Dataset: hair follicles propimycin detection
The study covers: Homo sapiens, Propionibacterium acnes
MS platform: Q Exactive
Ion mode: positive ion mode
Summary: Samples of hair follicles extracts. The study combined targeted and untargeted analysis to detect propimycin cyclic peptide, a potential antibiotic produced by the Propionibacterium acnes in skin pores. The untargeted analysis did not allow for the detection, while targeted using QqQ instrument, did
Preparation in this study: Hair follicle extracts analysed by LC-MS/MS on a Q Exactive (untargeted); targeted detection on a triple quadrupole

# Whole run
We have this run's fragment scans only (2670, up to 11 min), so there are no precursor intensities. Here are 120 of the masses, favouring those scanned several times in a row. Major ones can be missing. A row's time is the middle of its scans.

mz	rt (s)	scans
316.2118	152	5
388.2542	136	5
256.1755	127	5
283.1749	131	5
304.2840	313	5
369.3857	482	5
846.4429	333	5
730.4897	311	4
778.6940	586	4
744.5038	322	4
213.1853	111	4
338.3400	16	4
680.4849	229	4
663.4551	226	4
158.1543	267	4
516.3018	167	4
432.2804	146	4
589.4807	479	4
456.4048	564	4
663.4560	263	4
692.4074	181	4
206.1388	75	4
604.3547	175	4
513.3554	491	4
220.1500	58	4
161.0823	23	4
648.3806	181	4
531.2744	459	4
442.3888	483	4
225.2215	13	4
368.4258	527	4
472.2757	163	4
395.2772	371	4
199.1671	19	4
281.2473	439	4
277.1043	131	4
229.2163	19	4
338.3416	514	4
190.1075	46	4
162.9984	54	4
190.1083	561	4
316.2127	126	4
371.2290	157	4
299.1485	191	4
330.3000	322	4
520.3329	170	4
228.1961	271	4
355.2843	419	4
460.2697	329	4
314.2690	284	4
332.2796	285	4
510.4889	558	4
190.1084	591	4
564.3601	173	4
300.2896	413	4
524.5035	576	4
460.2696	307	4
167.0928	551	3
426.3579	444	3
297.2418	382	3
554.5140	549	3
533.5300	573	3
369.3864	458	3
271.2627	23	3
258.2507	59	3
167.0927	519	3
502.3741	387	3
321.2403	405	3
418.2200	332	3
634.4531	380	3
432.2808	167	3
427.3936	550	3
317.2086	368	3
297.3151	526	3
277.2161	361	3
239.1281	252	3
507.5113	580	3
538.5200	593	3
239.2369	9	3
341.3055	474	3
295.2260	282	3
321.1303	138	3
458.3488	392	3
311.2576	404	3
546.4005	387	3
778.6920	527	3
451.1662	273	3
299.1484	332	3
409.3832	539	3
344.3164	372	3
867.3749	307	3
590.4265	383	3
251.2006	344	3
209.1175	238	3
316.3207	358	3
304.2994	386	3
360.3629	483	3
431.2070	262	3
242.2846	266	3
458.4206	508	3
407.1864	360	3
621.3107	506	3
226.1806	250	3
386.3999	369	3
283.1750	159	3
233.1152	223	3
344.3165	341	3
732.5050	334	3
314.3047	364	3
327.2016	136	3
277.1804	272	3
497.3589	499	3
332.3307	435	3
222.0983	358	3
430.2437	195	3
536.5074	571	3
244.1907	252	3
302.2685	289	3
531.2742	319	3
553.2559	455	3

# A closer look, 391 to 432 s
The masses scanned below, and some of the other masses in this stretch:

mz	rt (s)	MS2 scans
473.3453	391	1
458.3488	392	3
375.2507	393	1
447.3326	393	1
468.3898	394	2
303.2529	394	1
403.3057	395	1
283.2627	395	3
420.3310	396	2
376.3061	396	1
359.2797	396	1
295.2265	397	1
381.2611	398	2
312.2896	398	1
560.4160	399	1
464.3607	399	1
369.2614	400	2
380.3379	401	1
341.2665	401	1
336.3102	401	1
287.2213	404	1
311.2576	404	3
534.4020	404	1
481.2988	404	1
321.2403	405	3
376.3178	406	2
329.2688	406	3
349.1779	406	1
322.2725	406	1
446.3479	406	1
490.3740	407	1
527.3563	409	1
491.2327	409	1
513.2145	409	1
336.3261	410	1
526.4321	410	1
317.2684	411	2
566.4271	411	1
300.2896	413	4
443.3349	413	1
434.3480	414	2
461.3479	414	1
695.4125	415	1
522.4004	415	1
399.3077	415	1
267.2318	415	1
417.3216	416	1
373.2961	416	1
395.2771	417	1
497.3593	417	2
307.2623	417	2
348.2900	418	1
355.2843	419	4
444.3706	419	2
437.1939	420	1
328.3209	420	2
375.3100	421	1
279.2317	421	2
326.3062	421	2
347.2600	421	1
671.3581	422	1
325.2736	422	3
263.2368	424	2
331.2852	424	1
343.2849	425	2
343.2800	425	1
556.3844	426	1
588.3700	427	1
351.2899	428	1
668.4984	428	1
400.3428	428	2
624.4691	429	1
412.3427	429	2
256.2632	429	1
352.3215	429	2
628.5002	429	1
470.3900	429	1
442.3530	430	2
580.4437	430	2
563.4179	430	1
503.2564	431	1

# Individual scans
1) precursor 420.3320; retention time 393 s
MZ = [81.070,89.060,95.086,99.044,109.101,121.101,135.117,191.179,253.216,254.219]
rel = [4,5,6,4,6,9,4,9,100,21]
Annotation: Ion formula probably C22H46NO6+. Another ion of the same compound would help confirm this. Some main peaks are unassigned, so the spectrum may be mixed.

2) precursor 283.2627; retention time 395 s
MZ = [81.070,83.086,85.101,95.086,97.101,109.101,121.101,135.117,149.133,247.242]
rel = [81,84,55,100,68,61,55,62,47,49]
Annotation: Ion C18H35O2+, likely [M+H]+ of C18H34O2; structure open. (p = 0.87). Likely class: Fatty Acyls.
Peak assignments: 81.070 = C6H9+; 83.086 = C6H11+; 85.101 = C6H13+ loss of C12H22O2; 95.086 = C7H11+ loss of C11H24O2; 97.101 = C7H13+ loss of C11H22O2; 109.101 = C8H13+ loss of C10H22O2; 149.133 = C11H17+; 247.242 = C18H31+ loss of 2 H2O

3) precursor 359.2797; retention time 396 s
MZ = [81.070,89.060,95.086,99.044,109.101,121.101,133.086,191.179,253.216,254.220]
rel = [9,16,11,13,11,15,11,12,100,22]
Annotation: Ion C20H39O5+, likely [M+H]+ of C20H38O5; structure open. (p = 0.97). Likely class: Fatty Acyls.
Chance of each structure for C20H38O5 [M+H]+: CCCCC=CCCCCCCCC(=O)OCCOCCOCCO (in silico) 0.14; something else 0.86
Peak assignments: 81.070 = C6H9+; 95.086 = C7H11+; 99.044 = C5H7O2+; 109.101 = C8H13+; 191.179 = C14H23+; 253.216 = C16H29O2+ loss of C4H10O3

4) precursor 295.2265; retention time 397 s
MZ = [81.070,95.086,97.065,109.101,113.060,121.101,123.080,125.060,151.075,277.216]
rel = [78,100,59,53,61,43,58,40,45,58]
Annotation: Composition C18H31O3+; not identified further. (p = 0.99).
Peak assignments: 81.070 = C6H9+; 95.086 = C7H11+; 97.065 = C6H9O+ loss of C12H22O2; 109.101 = C8H13+ loss of C10H18O3; 113.060 = C6H9O2+ loss of C12H22O; 123.080 = C8H11O+ loss of C10H20O2; 125.060 = C7H9O2+ loss of C11H22O; 151.075 = C9H11O2+ loss of C9H20O; 277.216 = C18H29O2+ loss of H2O

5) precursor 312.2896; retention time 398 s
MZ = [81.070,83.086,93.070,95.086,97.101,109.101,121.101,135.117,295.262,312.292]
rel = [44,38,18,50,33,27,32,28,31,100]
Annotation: Composition C19H38NO2+; not identified further. (p = 1.00).
Peak assignments: 81.070 = C6H9+; 83.086 = C6H11+; 93.070 = C7H9+; 95.086 = C7H11+; 97.101 = C7H13+; 109.101 = C8H13+; 295.262 = C19H35O2+ loss of NH3; 312.292 = C19H38NO2+ precursor

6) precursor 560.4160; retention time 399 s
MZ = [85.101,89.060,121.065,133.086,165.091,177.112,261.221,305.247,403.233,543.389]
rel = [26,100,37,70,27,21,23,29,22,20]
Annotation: Ion C30H58NO8+, likely [M+NH4]+ of C30H54O8; structure open. (p = 0.98).
Peak assignments: 85.101 = C6H13+; 121.065 = C8H9O+; 165.091 = C10H13O2+; 261.221 = C18H29O+; 305.247 = C20H33O2+; 403.233 = C20H35O8+ loss of C10H23N; 543.389 = C30H55O8+ loss of NH3

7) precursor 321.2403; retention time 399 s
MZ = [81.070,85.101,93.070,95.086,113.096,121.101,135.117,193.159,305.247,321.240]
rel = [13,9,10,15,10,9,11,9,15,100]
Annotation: Ion formula probably C18H34NaO3+. (p = 0.89).
Peak assignments: 81.070 = C6H9+; 85.101 = C6H13+; 93.070 = C7H9+; 95.086 = C7H11+; 113.096 = C7H13O+; 193.159 = C13H21O+; 321.240 = C18H34NaO3+ precursor

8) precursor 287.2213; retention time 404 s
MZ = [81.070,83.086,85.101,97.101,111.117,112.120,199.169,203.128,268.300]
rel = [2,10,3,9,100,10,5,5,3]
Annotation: [M+H]+ of C16H30O4; a weak lead is 2,2,4-Trimethyl-1,3-pentadienol diisobutyrate, CC(C)C(=O)OCC(C)(C)C(OC(=O)C(C)C)C(C)C or something close to it. (p = 0.61).
Chance of each structure for C16H30O4 [M+H]+: 2,2,4-Trimethyl-1,3-pentadienol diisobutyrate, CC(C)C(=O)OCC(C)(C)C(OC(=O)C(C)C)C(C)C 0.46; 2,4,4-trimethylpentane-1,3-diyl bis(2-methylpropanoate), CC(C)C(=O)OCC(C)C(OC(=O)C(C)C)C(C)(C)C 0.07; something else 0.47
Peak assignments: 83.086 = C6H11+; 97.101 = C7H13+ loss of C9H18O4; 111.117 = C8H15+ loss of C8H16O4; 199.169 = C12H23O2+ loss of C4H8O2; 203.128 = C10H19O4+ loss of C6H12

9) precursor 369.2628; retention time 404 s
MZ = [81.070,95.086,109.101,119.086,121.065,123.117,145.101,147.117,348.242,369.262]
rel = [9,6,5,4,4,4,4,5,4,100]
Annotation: Ion formula probably C21H37O5+. (p = 0.84).
Chance of each structure for C21H36O5 [M+H]+: Beta-Cortol, CC12CCC(O)CC1CCC1C2C(O)CC2(C)C1CCC2(O)C(O)CO 0.26; something else 0.74
Peak assignments: 81.070 = C6H9+; 95.086 = C7H11+; 109.101 = C8H13+; 119.086 = C9H11+; 121.065 = C8H9O+; 145.101 = C11H13+; 147.117 = C11H15+; 369.262 = C21H37O5+ precursor

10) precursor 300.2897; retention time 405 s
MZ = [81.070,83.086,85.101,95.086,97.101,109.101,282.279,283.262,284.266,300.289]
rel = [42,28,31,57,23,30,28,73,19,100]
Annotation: Likely Palmitoylethanolamide, CCCCCCCCCCCCCCCC(=O)NCCO or a close isomer (C18H37NO2, [M+H]+). (p = 0.73). Likely class: Organonitrogen compounds.
Peak assignments: 81.070 = C6H9+; 83.086 = C6H11+; 85.101 = C6H13+; 95.086 = C7H11+; 97.101 = C7H13+; 109.101 = C8H13+; 282.279 = C18H36NO+ loss of H2O; 283.262 = C18H35O2+ loss of NH3; 300.289 = C18H38NO2+ precursor

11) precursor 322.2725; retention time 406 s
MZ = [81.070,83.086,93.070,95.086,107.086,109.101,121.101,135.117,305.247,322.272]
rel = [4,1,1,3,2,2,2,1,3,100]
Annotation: Composition C20H36NO2+; not identified further. (p = 1.00).
Peak assignments: 81.070 = C6H9+; 83.086 = C6H11+; 93.070 = C7H9+; 95.086 = C7H11+; 107.086 = C8H11+; 109.101 = C8H13+; 305.247 = C20H33O2+ loss of NH3; 322.272 = C20H36NO2+ precursor

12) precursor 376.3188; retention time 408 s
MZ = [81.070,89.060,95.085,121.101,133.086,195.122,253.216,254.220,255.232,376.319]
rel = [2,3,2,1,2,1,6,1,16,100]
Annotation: Low-mass fragments fit 95.085 C7H11+, 89.060 C4H9O2+, 81.070 C6H9+. Often a marker: 89.060 (polyethylene glycol unit); isomers are possible. No confident formula. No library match.

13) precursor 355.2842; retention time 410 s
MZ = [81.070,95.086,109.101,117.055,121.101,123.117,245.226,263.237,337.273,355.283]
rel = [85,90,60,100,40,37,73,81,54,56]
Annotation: Ion C21H39O4+, likely [M+H]+ of C21H38O4; structure open. (p = 0.94).
Peak assignments: 81.070 = C6H9+; 95.086 = C7H11+; 109.101 = C8H13+; 117.055 = C5H9O3+; 245.226 = C18H29+; 263.237 = C18H31O+ loss of C3H8O3; 337.273 = C21H37O3+ loss of H2O; 355.283 = C21H39O4+ precursor

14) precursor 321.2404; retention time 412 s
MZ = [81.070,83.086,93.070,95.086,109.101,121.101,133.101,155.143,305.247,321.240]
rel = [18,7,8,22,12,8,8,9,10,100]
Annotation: Ion formula probably C18H34NaO3+. (p = 0.89).
Peak assignments: 81.070 = C6H9+; 83.086 = C6H11+; 93.070 = C7H9+; 95.086 = C7H11+; 109.101 = C8H13+; 133.101 = C10H13+; 155.143 = C10H19O+ loss of C8H15NaO2; 321.240 = C18H34NaO3+ precursor

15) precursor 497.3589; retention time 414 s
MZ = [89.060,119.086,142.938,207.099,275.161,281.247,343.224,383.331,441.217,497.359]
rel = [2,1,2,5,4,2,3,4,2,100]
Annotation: Ion C30H50NaO4+, likely [M+Na]+ of C30H50O4; structure open. (p = 0.91). Likely class: Prenol lipids.
Peak assignments: 119.086 = C9H11+; 207.099 = C10H16NaO3+; 275.161 = C15H24NaO3+; 343.224 = C20H32NaO3+ loss of C10H18O; 497.359 = C30H50NaO4+ precursor

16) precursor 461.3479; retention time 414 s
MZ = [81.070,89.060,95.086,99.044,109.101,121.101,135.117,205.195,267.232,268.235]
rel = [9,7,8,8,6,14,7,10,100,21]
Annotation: Formula candidates: C25H49O7+ 0.63; C26H53O2S2+ 0.17. If right, neutral C25H48O7, [M+H]+. If C25H49O7+: assigned ions: 267.232 C17H31O2+, 205.195 C15H25+, 109.101 C8H13+, 99.044 C5H7O2+, 95.086 C7H11+, 81.070 C6H9+. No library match.

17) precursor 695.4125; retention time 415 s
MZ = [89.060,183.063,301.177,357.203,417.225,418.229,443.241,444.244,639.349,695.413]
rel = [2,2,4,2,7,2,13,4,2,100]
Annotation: Ion C39H60NaO9+, likely [M+Na]+ of C39H60O9; structure open. (p = 0.94). Likely class: Benzene and substituted derivatives.
Peak assignments: 183.063 = C7H12NaO4+; 301.177 = C17H26NaO3+; 357.203 = C20H30NaO4+; 639.349 = C35H52NaO9+ loss of C4H8; 695.413 = C39H60NaO9+ precursor

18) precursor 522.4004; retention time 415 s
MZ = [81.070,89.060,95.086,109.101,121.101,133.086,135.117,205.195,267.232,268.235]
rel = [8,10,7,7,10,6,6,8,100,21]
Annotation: Ion C27H56NO8+, likely [M+NH4]+ of C27H52O8; structure open. (p = 0.99). Likely class: Fatty Acyls.
Peak assignments: 81.070 = C6H9+; 95.086 = C7H11+; 109.101 = C8H13+; 205.195 = C15H25+; 267.232 = C17H31O2+

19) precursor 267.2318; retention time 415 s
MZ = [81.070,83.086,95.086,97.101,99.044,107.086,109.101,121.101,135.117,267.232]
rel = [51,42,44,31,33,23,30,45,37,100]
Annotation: Composition C17H31O2+; not identified further. (p = 1.00). Likely class: Fatty Acyls.
Peak assignments: 81.070 = C6H9+ loss of C11H22O2; 83.086 = C6H11+ loss of C11H20O2; 95.086 = C7H11+ loss of C10H20O2; 97.101 = C7H13+ loss of C10H18O2; 99.044 = C5H7O2+ loss of C12H24; 107.086 = C8H11+ loss of C9H20O2; 109.101 = C8H13+ loss of C9H18O2; 267.232 = C17H31O2+ precursor

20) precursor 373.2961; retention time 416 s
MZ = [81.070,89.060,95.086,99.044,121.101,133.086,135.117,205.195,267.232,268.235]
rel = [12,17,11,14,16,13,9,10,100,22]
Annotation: Ion C21H41O5+, likely [M+H]+ of C21H40O5; structure open. (p = 0.98). Likely class: Fatty Acyls.
Chance of each structure for C21H40O5 [M+H]+: CCCCCC=CCCCCCCCC(=O)OCCOCCOCCO (in silico) 0.18; something else 0.82
Peak assignments: 81.070 = C6H9+; 95.086 = C7H11+; 99.044 = C5H7O2+; 205.195 = C15H25+; 267.232 = C17H31O2+ loss of C4H10O3

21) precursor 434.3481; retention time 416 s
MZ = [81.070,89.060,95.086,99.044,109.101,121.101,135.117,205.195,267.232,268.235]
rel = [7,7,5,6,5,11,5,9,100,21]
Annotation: Low-mass fragments fit 109.101 C8H13+, 95.086 C7H11+, 89.060 C4H9O2+, 81.070 C6H9+. Formula candidates: C23H48NO6+ 0.10. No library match.

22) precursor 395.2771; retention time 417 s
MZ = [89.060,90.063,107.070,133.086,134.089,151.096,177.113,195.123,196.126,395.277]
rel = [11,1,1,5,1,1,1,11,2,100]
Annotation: Appears at about the same time as scan 20, and together they fit one molecule, C21H40O5, as [M+H]+ there and [M+Na]+ here. The ion is then C21H40NaO5+.
Peak assignments: 107.070 = C4H11O3+; 151.096 = C6H15O4+; 195.123 = C8H19O5+; 395.277 = C21H40NaO5+ precursor

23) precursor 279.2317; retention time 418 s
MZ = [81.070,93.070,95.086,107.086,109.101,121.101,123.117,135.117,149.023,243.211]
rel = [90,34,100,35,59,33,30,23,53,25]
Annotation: Likely the lipid FA 18:3 (C18H30O2, [M+H]+). (p = 0.81).
Peak assignments: 81.070 = C6H9+ loss of C12H22O2; 93.070 = C7H9+ loss of C11H22O2; 95.086 = C7H11+ loss of C11H20O2; 107.086 = C8H11+ loss of C10H20O2; 109.101 = C8H13+ loss of C10H18O2; 243.211 = C18H27+ loss of 2 H2O

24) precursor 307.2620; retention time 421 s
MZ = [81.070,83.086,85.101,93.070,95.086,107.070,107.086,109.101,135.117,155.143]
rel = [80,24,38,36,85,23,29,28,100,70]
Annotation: Level 3: C20H34O2 | [M+H]+ | FA 20:3 or isomer. Compound class: fatty acid.
Peak assignments: 81.070 = C6H9+; 83.086 = C6H11+; 93.070 = C7H9+; 95.086 = C7H11+; 107.086 = C8H11+; 109.101 = C8H13+ loss of C12H22O2

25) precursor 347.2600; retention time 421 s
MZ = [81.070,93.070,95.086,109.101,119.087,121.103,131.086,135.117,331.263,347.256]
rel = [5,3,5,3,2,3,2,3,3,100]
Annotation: Composition C22H35O3+; not identified further. (p = 1.00).
Peak assignments: 81.070 = C6H9+; 93.070 = C7H9+; 95.086 = C7H11+; 109.101 = C8H13+; 131.086 = C10H11+; 347.256 = C22H35O3+ precursor

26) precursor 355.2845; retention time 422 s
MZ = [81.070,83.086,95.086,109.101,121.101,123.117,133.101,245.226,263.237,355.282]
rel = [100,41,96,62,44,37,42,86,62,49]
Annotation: Ion C21H39O4+, likely [M+H]+ of C21H38O4; structure open. (p = 0.95).
Peak assignments: 81.070 = C6H9+; 83.086 = C6H11+; 95.086 = C7H11+; 109.101 = C8H13+; 133.101 = C10H13+; 245.226 = C18H29+; 263.237 = C18H31O+ loss of C3H8O3; 355.282 = C21H39O4+ precursor

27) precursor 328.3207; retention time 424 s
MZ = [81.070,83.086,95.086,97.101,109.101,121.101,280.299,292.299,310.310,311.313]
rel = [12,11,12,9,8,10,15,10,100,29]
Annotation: Ion C20H42NO2+, likely [M+H]+ of C20H41NO2; structure open. (p = 0.94).
Peak assignments: 81.070 = C6H9+; 83.086 = C6H11+; 95.086 = C7H11+; 97.101 = C7H13+; 109.101 = C8H13+; 280.299 = C19H38N+ loss of CH4O2; 292.299 = C20H38N+ loss of 2 H2O; 310.310 = C20H40NO+ loss of H2O

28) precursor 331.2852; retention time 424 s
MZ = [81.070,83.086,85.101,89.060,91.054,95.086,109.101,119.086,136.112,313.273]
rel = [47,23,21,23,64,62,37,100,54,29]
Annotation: Ion formula probably C19H39O4+. (p = 0.88).
Peak assignments: 81.070 = C6H9+; 83.086 = C6H11+; 85.101 = C6H13+; 91.054 = C7H7+; 95.086 = C7H11+; 109.101 = C8H13+; 119.086 = C9H11+; 313.273 = C19H37O3+ loss of H2O

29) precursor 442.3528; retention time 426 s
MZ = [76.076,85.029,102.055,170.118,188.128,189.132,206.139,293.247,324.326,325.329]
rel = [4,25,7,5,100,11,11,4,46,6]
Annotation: Ion C25H48NO5+, likely [M+H]+ of C25H47NO5; structure open. (p = 0.88). Likely class: Fatty Acyls.
Peak assignments: 76.076 = C3H10NO+; 85.029 = C4H5O2+; 102.055 = C4H8NO2+; 170.118 = C9H16NO2+; 188.128 = C9H18NO3+; 206.139 = C9H20NO4+; 293.247 = C19H33O2+ loss of C6H15NO3; 324.326 = C21H42NO+ loss of C4H6O4

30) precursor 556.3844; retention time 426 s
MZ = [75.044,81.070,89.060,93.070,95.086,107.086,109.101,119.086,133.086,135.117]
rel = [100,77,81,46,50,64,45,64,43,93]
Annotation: Formula candidates: C30H54NO8+ 0.67. If C30H54NO8+: fragments: 119.086 C9H11+, 109.101 C8H13+, 107.086 C8H11+, 95.086 C7H11+, 93.070 C7H9+, 81.070 C6H9+, 75.044 C3H7O2+. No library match. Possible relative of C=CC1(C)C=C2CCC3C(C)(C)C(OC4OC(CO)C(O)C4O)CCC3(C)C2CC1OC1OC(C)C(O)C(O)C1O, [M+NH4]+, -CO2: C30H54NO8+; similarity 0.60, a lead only.

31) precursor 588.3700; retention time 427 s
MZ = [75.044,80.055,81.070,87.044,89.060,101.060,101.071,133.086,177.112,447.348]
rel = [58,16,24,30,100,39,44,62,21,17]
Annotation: Low-mass fragments fit 101.071 C4H9N2O+, 101.060 C5H9O2+, 89.060 C4H9O2+, 87.044 C4H7O2+, 81.070 C6H9+, 75.044 C3H7O2+. Often a marker: 89.060 (polyethylene glycol unit); isomers are possible. No confident formula. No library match.

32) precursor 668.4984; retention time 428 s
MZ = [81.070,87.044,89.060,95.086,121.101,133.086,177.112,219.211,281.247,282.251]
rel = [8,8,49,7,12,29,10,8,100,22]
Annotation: Ion C34H70NO11+, likely [M+NH4]+ of C34H66O11; structure open. (p = 0.78).
Chance of each structure for C34H66O11 [M+NH4]+: CCCCCCC=CCCCCCCCC(=O)OCCOCCOCCOCCOCCOCCOCCOCCOCCO (in silico) 0.20; something else 0.80
Peak assignments: 81.070 = C6H9+; 87.044 = C4H7O2+; 89.060 = C4H9O2+; 95.086 = C7H11+; 133.086 = C6H13O3+; 177.112 = C8H17O4+; 219.211 = C16H27+; 281.247 = C18H33O2+

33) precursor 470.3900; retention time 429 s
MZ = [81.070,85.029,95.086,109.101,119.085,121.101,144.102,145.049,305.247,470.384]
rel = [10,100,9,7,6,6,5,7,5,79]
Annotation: Low-mass fragments fit 119.085 C9H11+, 109.101 C8H13+, 95.086 C7H11+, 85.029 C4H5O2+, 81.070 C6H9+. No confident formula. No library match.

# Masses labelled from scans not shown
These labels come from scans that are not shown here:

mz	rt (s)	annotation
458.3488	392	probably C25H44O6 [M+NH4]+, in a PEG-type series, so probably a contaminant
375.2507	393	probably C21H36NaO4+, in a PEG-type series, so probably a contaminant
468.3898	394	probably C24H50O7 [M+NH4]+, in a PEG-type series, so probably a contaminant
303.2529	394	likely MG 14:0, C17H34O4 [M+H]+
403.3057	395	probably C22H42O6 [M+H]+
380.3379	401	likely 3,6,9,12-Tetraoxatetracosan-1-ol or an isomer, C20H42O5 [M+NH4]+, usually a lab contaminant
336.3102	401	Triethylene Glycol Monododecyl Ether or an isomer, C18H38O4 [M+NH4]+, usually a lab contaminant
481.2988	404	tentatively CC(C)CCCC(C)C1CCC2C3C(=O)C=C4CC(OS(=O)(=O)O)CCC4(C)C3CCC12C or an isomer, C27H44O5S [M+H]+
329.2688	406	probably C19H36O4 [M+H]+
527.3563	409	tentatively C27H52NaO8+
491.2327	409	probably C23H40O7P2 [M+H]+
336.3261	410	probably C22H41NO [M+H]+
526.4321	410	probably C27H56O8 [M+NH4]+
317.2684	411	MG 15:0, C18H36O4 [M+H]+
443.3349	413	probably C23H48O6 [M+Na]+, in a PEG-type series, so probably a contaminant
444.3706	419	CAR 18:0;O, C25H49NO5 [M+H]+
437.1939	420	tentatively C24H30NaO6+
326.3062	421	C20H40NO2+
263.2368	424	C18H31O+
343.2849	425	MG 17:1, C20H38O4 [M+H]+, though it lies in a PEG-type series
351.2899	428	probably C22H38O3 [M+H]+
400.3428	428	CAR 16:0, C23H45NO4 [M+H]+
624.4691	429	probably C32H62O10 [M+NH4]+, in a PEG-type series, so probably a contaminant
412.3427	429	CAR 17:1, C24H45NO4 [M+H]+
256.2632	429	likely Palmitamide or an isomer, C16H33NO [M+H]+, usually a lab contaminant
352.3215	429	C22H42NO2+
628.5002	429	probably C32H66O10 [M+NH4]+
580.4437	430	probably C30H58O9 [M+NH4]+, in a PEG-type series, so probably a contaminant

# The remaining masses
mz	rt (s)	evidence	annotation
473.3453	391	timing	probably [M+Na]+ of the molecule that gives 468.3898 (C24H50O7), in a PEG-type series, so probably a contaminant
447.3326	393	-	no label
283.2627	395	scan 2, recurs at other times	probably C18H34O2 [M+H]+ (perhaps background, or a peak's tail)
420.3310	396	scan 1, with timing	probably [M+NH4]+ of the molecule that gives 403.3057 (C22H42O6)
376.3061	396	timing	probably [M+NH4]+ of the molecule that gives 359.2797 (C20H38O5)
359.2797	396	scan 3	probably C20H38O5 [M+H]+
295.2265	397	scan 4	C18H31O3+
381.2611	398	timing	probably [M+Na]+ of the molecule that gives 359.2797 (C20H38O5)
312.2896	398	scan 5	C19H38NO2+
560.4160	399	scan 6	probably C30H54O8 [M+NH4]+
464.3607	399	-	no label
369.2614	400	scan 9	tentatively C21H37O5+
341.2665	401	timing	probably [M+Na]+ of the molecule that gives 336.3102 (Triethylene Glycol Monododecyl Ether or an isomer), usually a lab contaminant
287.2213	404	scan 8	tentatively 2,2,4-Trimethyl-1,3-pentadienol diisobutyrate or an isomer, C16H30O4 [M+H]+, usually a lab contaminant
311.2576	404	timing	probably [M+H-H2O]+ of the molecule that gives 329.2688 (C19H36O4)
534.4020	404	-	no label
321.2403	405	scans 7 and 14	tentatively C18H34NaO3+
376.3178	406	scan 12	no label
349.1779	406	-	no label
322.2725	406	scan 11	C20H36NO2+
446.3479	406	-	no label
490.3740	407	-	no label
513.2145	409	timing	probably [M+Na]+ of the molecule that gives 491.2327 (C23H40O7P2)
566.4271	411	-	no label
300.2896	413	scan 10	likely Palmitoylethanolamide or an isomer, C18H37NO2 [M+H]+
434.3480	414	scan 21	no label
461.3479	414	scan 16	no label
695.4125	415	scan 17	probably C39H60O9 [M+Na]+
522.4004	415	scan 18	probably C27H52O8 [M+NH4]+
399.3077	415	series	probably an ethoxylated polymer, in a series with steps of C2H4O
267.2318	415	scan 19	C17H31O2+, in a PEG-type series, so probably a contaminant
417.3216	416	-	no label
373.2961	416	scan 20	probably C21H40O5 [M+H]+
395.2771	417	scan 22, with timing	probably [M+Na]+ of the molecule that gives 373.2961 (C21H40O5)
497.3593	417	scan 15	probably C30H50O4 [M+Na]+
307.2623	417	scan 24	tentatively FA 20:3 or an isomer, C20H34O2 [M+H]+
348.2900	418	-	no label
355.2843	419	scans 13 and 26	probably C21H38O4 [M+H]+, in a PEG-type series, so probably a contaminant
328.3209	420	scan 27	probably C20H41NO2 [M+H]+
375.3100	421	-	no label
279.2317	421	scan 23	likely FA 18:3, C18H30O2 [M+H]+
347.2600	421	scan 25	C22H35O3+
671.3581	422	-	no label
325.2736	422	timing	probably [M+H-H2O]+ of the molecule that gives 343.2849 (MG 17:1), though it lies in a PEG-type series
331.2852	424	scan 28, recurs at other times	tentatively C19H39O4+ (perhaps background, or a peak's tail)
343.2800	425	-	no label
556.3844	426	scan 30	no label
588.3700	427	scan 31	no label
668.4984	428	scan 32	probably C34H66O11 [M+NH4]+, in a PEG-type series, so probably a contaminant
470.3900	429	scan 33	no label
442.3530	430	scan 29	probably C25H47NO5 [M+H]+
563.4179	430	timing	probably [M+H]+ of the molecule that gives 580.4437 (C30H58O9), in a PEG-type series, so probably a contaminant
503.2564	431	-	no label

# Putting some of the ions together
- At 394 s, 2 masses probably come from one molecule, C24H50O7, in a PEG-type series, so probably a contaminant: 468.3898 [M+NH4]+ and 473.3453 [M+Na]+.
- At 395 s, 2 masses probably come from one molecule, C22H42O6: 403.3057 [M+H]+ and 420.3310 [M+NH4]+.
- At 396 s, 3 masses probably come from one molecule, C20H38O5: 359.2797 [M+H]+, 381.2611 [M+Na]+ and 376.3061 [M+NH4]+.
- At 401 s, 2 masses probably come from one molecule, Triethylene Glycol Monododecyl Ether or an isomer (C18H38O4), usually a lab contaminant: 336.3102 [M+NH4]+ and 341.2665 [M+Na]+.
- At 406 s, 2 masses probably come from one molecule, C19H36O4: 329.2688 [M+H]+ and 311.2576 [M+H-H2O]+.
- At 409 s, 2 masses probably come from one molecule, C23H40O7P2: 491.2327 [M+H]+ and 513.2145 [M+Na]+.
- At 416 s, 2 masses probably come from one molecule, C21H40O5: 373.2961 [M+H]+ and 395.2771 [M+Na]+.
- At 425 s, 2 masses probably come from one molecule, MG 17:1 (C20H38O4), though it lies in a PEG-type series: 343.2849 [M+H]+ and 325.2736 [M+H-H2O]+.
- At 430 s, 2 masses probably come from one molecule, C30H58O9, in a PEG-type series, so probably a contaminant: 580.4437 [M+NH4]+ and 563.4179 [M+H]+.